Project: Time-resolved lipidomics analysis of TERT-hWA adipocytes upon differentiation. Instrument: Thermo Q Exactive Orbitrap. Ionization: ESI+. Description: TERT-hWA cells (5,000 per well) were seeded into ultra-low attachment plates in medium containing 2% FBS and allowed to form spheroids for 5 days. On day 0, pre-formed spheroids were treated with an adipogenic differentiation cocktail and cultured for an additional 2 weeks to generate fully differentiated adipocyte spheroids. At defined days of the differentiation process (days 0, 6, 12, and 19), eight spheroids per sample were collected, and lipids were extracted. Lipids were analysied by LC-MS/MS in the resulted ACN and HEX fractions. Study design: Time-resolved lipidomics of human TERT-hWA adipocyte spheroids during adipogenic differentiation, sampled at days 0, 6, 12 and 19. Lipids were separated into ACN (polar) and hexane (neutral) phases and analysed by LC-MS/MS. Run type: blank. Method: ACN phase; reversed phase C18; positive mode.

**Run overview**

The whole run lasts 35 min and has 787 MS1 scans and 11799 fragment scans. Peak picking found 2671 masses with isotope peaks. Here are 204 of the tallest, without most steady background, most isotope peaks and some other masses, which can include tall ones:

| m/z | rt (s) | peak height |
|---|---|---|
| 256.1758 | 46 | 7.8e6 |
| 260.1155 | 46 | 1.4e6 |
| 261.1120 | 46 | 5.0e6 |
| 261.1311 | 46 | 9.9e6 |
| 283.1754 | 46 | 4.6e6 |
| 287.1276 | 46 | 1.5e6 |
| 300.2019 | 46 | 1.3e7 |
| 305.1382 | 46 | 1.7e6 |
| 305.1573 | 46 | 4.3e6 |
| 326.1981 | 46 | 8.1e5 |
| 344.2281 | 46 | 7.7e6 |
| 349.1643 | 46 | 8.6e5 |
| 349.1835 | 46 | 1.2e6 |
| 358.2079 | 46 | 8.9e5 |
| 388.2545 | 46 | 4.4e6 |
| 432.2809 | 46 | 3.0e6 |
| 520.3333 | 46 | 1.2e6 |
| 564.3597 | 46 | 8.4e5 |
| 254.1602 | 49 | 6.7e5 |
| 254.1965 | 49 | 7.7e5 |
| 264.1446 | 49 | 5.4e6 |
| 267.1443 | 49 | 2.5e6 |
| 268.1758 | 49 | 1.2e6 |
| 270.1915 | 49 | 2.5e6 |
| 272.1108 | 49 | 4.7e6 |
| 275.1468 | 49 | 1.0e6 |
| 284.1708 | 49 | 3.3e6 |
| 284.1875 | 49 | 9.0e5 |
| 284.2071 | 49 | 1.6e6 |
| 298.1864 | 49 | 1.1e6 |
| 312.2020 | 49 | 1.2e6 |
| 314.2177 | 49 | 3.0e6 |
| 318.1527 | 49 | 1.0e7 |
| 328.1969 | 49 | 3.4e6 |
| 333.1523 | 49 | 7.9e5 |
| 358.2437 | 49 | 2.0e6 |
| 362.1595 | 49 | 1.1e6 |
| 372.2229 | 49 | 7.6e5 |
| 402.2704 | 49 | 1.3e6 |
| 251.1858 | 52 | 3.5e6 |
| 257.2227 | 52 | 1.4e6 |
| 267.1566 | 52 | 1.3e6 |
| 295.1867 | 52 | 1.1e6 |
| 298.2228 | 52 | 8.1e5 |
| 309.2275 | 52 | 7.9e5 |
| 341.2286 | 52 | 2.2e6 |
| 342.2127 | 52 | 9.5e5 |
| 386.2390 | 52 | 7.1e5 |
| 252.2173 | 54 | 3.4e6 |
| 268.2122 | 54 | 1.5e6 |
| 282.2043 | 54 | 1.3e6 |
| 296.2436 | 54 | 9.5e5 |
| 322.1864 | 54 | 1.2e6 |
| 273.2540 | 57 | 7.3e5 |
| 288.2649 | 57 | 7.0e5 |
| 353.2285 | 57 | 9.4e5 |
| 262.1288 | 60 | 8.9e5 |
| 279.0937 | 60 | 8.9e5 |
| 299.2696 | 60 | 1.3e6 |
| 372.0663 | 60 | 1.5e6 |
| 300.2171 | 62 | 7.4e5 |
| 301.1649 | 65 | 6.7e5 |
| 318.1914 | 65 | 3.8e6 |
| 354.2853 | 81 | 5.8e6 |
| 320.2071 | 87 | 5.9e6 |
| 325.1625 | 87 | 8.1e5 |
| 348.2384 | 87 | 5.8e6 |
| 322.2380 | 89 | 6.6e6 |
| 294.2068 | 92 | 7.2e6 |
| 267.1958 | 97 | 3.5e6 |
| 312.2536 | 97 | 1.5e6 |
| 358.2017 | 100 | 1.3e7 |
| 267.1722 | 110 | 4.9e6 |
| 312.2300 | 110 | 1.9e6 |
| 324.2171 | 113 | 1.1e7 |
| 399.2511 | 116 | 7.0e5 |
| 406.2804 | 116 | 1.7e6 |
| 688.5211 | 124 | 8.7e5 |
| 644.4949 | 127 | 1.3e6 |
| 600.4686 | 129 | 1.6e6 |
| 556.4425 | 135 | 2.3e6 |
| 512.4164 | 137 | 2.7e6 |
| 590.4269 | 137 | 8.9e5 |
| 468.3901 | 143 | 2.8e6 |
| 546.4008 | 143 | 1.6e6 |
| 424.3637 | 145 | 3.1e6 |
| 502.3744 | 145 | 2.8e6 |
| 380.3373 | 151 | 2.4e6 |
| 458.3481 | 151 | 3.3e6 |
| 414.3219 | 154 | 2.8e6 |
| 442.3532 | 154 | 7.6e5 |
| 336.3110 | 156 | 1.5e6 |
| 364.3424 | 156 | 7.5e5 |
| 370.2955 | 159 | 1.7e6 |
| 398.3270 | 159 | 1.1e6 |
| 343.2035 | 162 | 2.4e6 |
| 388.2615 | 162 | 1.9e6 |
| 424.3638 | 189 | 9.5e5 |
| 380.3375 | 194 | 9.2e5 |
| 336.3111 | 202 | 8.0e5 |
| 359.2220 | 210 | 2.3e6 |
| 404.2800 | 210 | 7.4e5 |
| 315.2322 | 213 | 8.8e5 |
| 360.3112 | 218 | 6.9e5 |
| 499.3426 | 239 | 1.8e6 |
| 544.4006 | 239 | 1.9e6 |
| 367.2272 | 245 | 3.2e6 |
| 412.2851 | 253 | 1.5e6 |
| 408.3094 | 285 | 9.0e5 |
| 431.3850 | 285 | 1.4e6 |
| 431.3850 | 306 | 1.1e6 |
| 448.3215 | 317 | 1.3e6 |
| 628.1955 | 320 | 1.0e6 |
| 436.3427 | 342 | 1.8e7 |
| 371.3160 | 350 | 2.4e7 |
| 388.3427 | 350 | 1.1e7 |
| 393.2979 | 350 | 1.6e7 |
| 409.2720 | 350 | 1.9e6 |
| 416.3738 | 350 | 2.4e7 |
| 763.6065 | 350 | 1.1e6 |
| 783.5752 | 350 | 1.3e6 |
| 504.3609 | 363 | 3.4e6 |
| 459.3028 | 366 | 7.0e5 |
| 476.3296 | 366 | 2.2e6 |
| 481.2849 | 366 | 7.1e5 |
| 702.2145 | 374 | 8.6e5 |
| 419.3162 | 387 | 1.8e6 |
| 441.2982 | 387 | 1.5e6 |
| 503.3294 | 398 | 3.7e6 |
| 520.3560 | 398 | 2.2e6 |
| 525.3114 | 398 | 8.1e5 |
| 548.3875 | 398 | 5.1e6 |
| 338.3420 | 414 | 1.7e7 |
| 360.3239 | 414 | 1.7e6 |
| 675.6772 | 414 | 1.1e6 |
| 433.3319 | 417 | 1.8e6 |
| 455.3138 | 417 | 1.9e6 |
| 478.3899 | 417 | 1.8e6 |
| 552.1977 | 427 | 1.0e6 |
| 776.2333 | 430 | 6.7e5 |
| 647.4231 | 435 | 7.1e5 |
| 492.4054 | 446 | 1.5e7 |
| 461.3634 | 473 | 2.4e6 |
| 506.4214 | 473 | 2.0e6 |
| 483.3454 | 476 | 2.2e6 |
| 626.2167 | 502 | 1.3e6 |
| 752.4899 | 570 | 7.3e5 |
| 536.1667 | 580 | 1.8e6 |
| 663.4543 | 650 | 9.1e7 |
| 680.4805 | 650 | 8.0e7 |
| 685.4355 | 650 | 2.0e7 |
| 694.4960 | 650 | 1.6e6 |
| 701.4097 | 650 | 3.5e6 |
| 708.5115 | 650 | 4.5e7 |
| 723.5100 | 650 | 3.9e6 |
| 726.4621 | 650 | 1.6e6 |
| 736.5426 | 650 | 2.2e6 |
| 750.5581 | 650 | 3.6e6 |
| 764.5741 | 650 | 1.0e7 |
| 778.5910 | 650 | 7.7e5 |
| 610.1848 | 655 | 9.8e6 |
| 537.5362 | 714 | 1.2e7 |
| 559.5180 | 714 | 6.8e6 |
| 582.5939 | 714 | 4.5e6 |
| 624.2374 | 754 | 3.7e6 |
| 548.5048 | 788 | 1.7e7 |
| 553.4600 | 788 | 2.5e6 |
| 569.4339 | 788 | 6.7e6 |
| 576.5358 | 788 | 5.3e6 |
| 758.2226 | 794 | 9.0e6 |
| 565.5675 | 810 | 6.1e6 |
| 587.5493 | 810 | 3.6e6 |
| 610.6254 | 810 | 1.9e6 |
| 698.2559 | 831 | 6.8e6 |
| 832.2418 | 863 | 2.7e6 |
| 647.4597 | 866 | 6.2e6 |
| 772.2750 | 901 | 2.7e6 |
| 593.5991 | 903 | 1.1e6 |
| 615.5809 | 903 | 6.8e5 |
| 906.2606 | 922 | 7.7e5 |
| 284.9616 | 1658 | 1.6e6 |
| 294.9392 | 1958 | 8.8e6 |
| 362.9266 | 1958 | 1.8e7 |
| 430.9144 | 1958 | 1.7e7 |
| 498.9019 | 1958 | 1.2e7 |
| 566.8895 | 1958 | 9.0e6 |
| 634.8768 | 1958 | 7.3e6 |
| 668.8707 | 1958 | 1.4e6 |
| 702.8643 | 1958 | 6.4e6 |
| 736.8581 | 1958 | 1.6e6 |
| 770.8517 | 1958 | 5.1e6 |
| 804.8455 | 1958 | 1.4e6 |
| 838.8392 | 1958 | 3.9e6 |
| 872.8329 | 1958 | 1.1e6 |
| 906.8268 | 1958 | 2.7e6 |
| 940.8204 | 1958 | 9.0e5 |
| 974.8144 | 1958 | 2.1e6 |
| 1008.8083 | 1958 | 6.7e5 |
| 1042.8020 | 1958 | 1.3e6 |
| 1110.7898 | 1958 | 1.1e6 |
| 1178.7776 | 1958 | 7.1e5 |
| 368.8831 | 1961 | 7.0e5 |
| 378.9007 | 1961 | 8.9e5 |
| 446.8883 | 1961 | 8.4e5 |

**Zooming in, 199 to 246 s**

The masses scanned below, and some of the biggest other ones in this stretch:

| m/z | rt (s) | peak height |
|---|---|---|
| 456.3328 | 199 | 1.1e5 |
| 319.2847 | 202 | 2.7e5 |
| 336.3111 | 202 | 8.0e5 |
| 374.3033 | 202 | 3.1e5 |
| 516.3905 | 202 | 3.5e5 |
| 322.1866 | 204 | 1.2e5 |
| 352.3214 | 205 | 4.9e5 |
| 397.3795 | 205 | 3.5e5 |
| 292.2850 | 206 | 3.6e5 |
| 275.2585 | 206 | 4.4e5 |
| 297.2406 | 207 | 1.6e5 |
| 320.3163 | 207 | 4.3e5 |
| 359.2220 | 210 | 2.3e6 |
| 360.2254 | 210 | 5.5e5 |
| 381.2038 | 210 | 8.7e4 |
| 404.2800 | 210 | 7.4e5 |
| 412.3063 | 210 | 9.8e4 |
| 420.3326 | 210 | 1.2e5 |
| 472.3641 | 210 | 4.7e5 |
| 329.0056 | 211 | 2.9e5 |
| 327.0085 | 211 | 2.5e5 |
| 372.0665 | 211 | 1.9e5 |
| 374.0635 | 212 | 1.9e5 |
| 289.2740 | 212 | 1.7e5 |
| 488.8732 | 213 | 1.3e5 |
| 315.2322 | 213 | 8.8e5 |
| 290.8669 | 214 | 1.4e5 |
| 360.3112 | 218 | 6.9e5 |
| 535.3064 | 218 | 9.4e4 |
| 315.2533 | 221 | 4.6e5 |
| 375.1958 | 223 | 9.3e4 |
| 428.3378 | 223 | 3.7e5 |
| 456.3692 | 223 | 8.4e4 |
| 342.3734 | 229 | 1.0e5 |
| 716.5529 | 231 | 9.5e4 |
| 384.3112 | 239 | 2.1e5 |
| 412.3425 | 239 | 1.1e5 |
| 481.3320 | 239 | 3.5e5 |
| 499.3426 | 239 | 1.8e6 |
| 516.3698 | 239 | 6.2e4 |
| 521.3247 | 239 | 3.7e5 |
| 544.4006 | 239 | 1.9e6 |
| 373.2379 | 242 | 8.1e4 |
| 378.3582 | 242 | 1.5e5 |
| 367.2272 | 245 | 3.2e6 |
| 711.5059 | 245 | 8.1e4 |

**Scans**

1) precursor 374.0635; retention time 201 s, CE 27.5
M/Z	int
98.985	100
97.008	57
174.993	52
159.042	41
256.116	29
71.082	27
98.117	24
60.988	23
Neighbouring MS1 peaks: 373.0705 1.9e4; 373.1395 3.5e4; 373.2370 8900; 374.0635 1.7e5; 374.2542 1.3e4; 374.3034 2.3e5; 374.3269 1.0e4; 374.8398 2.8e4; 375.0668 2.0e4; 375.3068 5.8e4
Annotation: Likely inorganic or metal-containing ion. This scan alone may not settle the call. The spectrum may be mixed.

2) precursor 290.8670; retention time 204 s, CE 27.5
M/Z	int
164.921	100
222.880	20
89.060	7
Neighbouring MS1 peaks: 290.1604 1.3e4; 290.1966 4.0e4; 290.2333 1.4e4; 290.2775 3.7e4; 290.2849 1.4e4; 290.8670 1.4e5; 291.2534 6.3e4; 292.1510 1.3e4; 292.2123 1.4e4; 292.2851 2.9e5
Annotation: Likely inorganic or metal-containing ion.

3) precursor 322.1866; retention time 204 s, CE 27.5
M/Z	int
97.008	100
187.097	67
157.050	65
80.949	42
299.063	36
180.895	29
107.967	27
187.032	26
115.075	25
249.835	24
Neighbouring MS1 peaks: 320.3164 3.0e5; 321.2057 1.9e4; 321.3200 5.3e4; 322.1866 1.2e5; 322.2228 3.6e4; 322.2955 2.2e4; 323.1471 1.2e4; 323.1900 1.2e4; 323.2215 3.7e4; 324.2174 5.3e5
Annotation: Small ions: 115.075 C6H11O2+. No confident formula. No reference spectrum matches.

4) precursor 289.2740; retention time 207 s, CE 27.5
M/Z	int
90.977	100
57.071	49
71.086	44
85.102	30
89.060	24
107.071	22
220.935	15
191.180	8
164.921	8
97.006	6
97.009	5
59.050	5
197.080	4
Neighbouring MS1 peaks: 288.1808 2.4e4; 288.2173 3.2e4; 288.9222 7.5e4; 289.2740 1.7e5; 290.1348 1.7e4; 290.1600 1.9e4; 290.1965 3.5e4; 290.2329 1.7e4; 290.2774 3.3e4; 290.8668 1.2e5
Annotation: C17H37O3+; most likely C17H36O3 as [M+H]+. No structure assigned. Class: Organooxygen compounds.
Assigned peaks:
m/z 57.071 C4H9+
m/z 59.050 C3H7O+
m/z 71.086 C5H11+
m/z 85.102 C6H13+
m/z 107.071 C4H11O3+
m/z 191.180 C14H23+

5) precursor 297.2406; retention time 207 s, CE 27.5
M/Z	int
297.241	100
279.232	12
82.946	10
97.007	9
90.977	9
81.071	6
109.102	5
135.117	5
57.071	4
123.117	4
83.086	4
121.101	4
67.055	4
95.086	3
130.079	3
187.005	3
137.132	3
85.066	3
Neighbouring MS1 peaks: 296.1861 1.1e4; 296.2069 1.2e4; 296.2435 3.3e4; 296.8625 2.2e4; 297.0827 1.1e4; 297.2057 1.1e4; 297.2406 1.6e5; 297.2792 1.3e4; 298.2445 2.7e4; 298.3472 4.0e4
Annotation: Ion formula C16H34NaO3+; adduct and structure open. This ion alone may not settle the call.

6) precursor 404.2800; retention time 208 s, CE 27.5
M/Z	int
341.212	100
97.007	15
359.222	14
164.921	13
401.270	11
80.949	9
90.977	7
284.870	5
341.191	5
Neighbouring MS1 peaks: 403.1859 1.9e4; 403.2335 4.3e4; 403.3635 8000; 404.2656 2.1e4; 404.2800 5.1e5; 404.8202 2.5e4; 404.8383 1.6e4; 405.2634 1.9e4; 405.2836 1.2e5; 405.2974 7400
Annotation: Ion formula probably C24H38NO4+.
Assigned peaks:
m/z 341.212 C22H29O3+
m/z 359.222 C22H31O4+

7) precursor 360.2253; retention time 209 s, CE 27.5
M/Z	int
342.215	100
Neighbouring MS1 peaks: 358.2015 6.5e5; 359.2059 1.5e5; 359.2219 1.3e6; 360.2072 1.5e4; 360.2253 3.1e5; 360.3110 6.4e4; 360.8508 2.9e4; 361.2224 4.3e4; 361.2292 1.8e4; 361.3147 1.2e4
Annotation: Ion formula C22H31O4+; adduct and structure open. The selected precursor is its M+1 isotope peak.

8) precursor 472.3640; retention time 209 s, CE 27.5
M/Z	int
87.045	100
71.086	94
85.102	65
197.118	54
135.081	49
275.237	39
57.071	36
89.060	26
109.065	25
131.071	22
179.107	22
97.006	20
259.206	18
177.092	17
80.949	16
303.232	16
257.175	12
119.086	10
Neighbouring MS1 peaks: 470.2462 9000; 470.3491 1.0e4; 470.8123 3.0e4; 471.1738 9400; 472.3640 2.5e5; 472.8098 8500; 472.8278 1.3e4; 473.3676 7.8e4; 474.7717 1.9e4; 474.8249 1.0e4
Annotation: Ion formula probably C26H50NO6+. The call may need more than this one scan.
Assigned peaks:
m/z 57.071 C4H9+
m/z 71.086 C5H11+
m/z 85.102 C6H13+
m/z 87.045 C4H7O2+
m/z 109.065 C7H9O+
m/z 119.086 C9H11+
m/z 131.071 C6H11O3+
m/z 135.081 C9H11O+
m/z 177.092 C11H13O2+
m/z 179.107 C11H15O2+
m/z 197.118 C11H17O3+
m/z 257.175 C14H25O4+
m/z 259.206 C18H27O+

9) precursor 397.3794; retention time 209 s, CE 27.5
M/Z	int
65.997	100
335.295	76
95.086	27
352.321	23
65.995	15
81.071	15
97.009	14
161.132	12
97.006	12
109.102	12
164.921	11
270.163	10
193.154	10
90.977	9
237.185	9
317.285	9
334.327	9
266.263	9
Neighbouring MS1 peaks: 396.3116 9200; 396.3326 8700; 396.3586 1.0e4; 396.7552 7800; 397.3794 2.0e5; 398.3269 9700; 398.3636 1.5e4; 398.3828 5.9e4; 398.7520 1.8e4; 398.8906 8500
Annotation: Losses from the precursor: C2H7N to 352.321. Small ions: 109.102 C8H13+, 95.086 C7H11+. No confident formula. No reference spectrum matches.

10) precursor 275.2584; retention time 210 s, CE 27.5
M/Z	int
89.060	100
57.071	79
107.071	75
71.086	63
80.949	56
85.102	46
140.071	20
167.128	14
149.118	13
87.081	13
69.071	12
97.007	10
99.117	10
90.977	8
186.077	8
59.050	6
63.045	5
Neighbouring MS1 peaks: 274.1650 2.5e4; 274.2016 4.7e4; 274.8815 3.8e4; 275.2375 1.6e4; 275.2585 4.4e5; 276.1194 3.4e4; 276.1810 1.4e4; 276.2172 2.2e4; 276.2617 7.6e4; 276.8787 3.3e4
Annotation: Likely 2-(2-dodecoxyethoxy)ethanol, CCCCCCCCCCCCOCCOCCO or a close isomer (C16H34O3, [M+H]+). Class: Organooxygen compounds.
Assigned peaks:
m/z 57.071 C4H9+
m/z 59.050 C3H7O+
m/z 63.045 C2H7O2+
m/z 69.071 C5H9+
m/z 71.086 C5H11+
m/z 85.102 C6H13+
m/z 87.081 C5H11O+
m/z 99.117 C7H15+
m/z 107.071 C4H11O3+
m/z 149.118 C7H17O3+

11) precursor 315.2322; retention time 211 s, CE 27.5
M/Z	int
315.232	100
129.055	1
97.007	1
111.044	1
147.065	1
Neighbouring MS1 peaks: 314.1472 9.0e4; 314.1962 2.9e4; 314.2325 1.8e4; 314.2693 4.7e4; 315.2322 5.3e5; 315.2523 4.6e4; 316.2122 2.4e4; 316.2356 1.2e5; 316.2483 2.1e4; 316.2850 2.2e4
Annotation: Ion formula C21H31O2+; adduct and structure open. This scan alone may not settle the call.

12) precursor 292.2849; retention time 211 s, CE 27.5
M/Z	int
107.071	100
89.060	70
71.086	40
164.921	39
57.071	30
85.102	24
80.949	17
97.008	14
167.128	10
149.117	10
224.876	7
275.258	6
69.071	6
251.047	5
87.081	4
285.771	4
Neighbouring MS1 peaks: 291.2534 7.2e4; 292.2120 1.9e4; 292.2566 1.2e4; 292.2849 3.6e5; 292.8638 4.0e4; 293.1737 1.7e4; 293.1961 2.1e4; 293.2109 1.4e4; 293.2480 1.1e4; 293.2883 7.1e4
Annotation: C16H38NO3+; most likely C16H34O3 as [M+NH4]+. No structure assigned. Class: Organooxygen compounds.
Ranked candidates for C16H34O3 [M+NH4]+:
2-(2-dodecoxyethoxy)ethanol, CCCCCCCCCCCCOCCOCCO, p=0.48
something else, p=0.52
Assigned peaks:
m/z 57.071 C4H9+
m/z 69.071 C5H9+
m/z 71.086 C5H11+
m/z 85.102 C6H13+
m/z 87.081 C5H11O+
m/z 107.071 C4H11O3+
m/z 149.117 C7H17O3+
m/z 275.258 C16H35O3+

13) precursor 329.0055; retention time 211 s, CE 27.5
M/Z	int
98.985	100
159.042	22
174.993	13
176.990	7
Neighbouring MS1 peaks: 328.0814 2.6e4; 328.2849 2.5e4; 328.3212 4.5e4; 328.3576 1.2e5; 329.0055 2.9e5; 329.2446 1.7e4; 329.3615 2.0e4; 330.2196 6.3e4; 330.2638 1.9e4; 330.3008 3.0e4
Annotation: Ion formula probably C9H19Cl3O4P+. The selected precursor is its M+2 isotope peak.

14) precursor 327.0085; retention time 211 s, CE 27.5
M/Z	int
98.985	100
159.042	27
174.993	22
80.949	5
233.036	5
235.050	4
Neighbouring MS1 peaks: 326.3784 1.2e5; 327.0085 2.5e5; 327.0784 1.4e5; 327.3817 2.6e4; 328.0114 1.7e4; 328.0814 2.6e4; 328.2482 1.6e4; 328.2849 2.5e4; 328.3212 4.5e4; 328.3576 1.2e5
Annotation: Ion formula probably C9H19Cl3O4P+.

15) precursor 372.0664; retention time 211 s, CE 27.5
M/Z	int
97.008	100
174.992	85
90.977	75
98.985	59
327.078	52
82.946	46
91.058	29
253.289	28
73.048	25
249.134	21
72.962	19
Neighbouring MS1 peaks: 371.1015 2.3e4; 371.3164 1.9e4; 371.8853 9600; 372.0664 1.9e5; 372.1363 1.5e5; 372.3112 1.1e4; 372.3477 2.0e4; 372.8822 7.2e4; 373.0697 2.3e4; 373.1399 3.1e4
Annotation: Likely inorganic or metal-containing ion. This scan alone may not settle the call. The spectrum may be mixed.

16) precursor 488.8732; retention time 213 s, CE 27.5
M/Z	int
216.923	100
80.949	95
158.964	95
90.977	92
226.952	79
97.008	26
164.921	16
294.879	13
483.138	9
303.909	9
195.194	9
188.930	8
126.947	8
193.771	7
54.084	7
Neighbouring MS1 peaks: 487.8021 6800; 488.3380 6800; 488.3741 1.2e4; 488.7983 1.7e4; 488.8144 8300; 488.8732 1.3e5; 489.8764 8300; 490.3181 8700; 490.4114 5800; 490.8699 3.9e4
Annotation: Likely inorganic or metal-containing ion.

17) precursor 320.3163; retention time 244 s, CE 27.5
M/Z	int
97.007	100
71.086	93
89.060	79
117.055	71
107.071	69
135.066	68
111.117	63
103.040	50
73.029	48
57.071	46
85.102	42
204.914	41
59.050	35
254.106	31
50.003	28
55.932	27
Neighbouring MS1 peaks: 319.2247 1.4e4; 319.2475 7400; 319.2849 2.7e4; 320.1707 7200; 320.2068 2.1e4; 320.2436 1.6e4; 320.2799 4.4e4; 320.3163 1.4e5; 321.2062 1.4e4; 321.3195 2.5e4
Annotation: Ion formula probably C18H42NO3+.
Ranked candidates for C18H38O3 [M+NH4]+:
2-(2-tetradecoxyethoxy)ethanol, CCCCCCCCCCCCCCOCCOCCO, p=0.21
something else, p=0.79
Assigned peaks:
m/z 57.071 C4H9+
m/z 59.050 C3H7O+
m/z 71.086 C5H11+
m/z 73.029 C3H5O2+
m/z 85.102 C6H13+
m/z 107.071 C4H11O3+
m/z 111.117 C8H15+

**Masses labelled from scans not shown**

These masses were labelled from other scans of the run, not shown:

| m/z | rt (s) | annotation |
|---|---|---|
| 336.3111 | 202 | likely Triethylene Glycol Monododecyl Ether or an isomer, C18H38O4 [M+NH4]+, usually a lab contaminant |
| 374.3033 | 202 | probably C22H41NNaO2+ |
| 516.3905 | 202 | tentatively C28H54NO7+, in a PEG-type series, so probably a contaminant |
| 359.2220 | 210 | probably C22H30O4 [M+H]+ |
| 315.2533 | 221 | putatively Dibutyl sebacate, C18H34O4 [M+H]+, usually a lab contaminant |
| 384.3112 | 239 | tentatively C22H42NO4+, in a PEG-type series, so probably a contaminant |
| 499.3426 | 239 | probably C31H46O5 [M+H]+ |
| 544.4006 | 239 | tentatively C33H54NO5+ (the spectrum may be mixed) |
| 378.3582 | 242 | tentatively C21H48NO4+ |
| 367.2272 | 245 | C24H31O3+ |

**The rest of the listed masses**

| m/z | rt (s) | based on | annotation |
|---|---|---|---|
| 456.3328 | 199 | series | probably an ethoxylated polymer, in a series 44.026 Da apart in neutral mass |
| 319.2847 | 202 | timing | probably [M+H]+ of the molecule that gives 336.3111 (likely Triethylene Glycol Monododecyl Ether or an isomer), usually a lab contaminant |
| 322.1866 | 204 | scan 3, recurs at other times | unknown (perhaps background, or a peak's tail) |
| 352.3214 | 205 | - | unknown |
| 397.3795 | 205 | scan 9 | unknown |
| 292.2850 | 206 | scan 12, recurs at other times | probably C16H34O3 [M+NH4]+ (perhaps background, or a peak's tail) |
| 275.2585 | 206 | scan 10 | likely 2-(2-dodecoxyethoxy)ethanol or an isomer, C16H34O3 [M+H]+, usually a lab contaminant |
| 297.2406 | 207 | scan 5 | probably C16H34NaO3+ |
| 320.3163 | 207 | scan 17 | tentatively C18H42NO3+ |
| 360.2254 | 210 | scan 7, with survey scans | probably an isotope peak of 359.2220 |
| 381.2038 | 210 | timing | probably [M+Na]+ of the molecule that gives 359.2220 (C22H30O4) |
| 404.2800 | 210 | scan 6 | tentatively C24H38NO4+ |
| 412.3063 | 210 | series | probably an ethoxylated polymer, in a series 44.026 Da apart in neutral mass |
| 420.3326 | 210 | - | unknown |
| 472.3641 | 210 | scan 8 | tentatively C26H50NO6+, in a PEG-type series, so probably a contaminant |
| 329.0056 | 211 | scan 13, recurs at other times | perhaps an isotope peak of C9H19Cl3O4P+ (perhaps background, or a peak's tail) |
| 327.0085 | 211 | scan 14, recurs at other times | tentatively C9H19Cl3O4P+ (perhaps background, or a peak's tail) |
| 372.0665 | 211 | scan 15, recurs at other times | probably an inorganic or metal-containing ion (perhaps background, or a peak's tail) |
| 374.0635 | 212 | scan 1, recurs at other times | probably an inorganic or metal-containing ion (perhaps background, or a peak's tail) |
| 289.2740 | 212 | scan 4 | probably C17H36O3 [M+H]+ |
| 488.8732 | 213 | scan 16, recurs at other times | probably an inorganic or metal-containing ion (perhaps background, or a peak's tail) |
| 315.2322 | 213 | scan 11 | probably C21H31O2+ |
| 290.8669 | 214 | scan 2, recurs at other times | probably an inorganic or metal-containing ion (perhaps background, or a peak's tail) |
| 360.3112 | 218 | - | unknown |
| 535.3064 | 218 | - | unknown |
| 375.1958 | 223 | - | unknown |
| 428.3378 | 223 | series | probably an ethoxylated polymer, in a series 44.026 Da apart in neutral mass |
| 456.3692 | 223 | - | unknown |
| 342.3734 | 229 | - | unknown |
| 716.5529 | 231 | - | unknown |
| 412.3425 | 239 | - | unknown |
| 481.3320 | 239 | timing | probably [M+H-H2O]+ of the molecule that gives 499.3426 (C31H46O5) |
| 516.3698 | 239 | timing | probably [M+NH4]+ of the molecule that gives 499.3426 (C31H46O5) |
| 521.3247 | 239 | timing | probably [M+Na]+ of the molecule that gives 499.3426 (C31H46O5) |
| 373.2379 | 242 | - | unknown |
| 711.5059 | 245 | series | probably an ethoxylated polymer, in a series 44.026 Da apart in neutral mass |

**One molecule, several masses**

- At 202 s, 2 masses probably come from one molecule, likely Triethylene Glycol Monododecyl Ether or an isomer (C18H38O4), usually a lab contaminant: 336.3111 [M+NH4]+ and 319.2847 [M+H]+.
- At 210 s, 2 masses probably come from one molecule, C22H30O4: 359.2220 [M+H]+ and 381.2038 [M+Na]+.
- At 239 s, 4 masses probably come from one molecule, C31H46O5: 499.3426 [M+H]+, 521.3247 [M+Na]+, 516.3698 [M+NH4]+ and 481.3320 [M+H-H2O]+.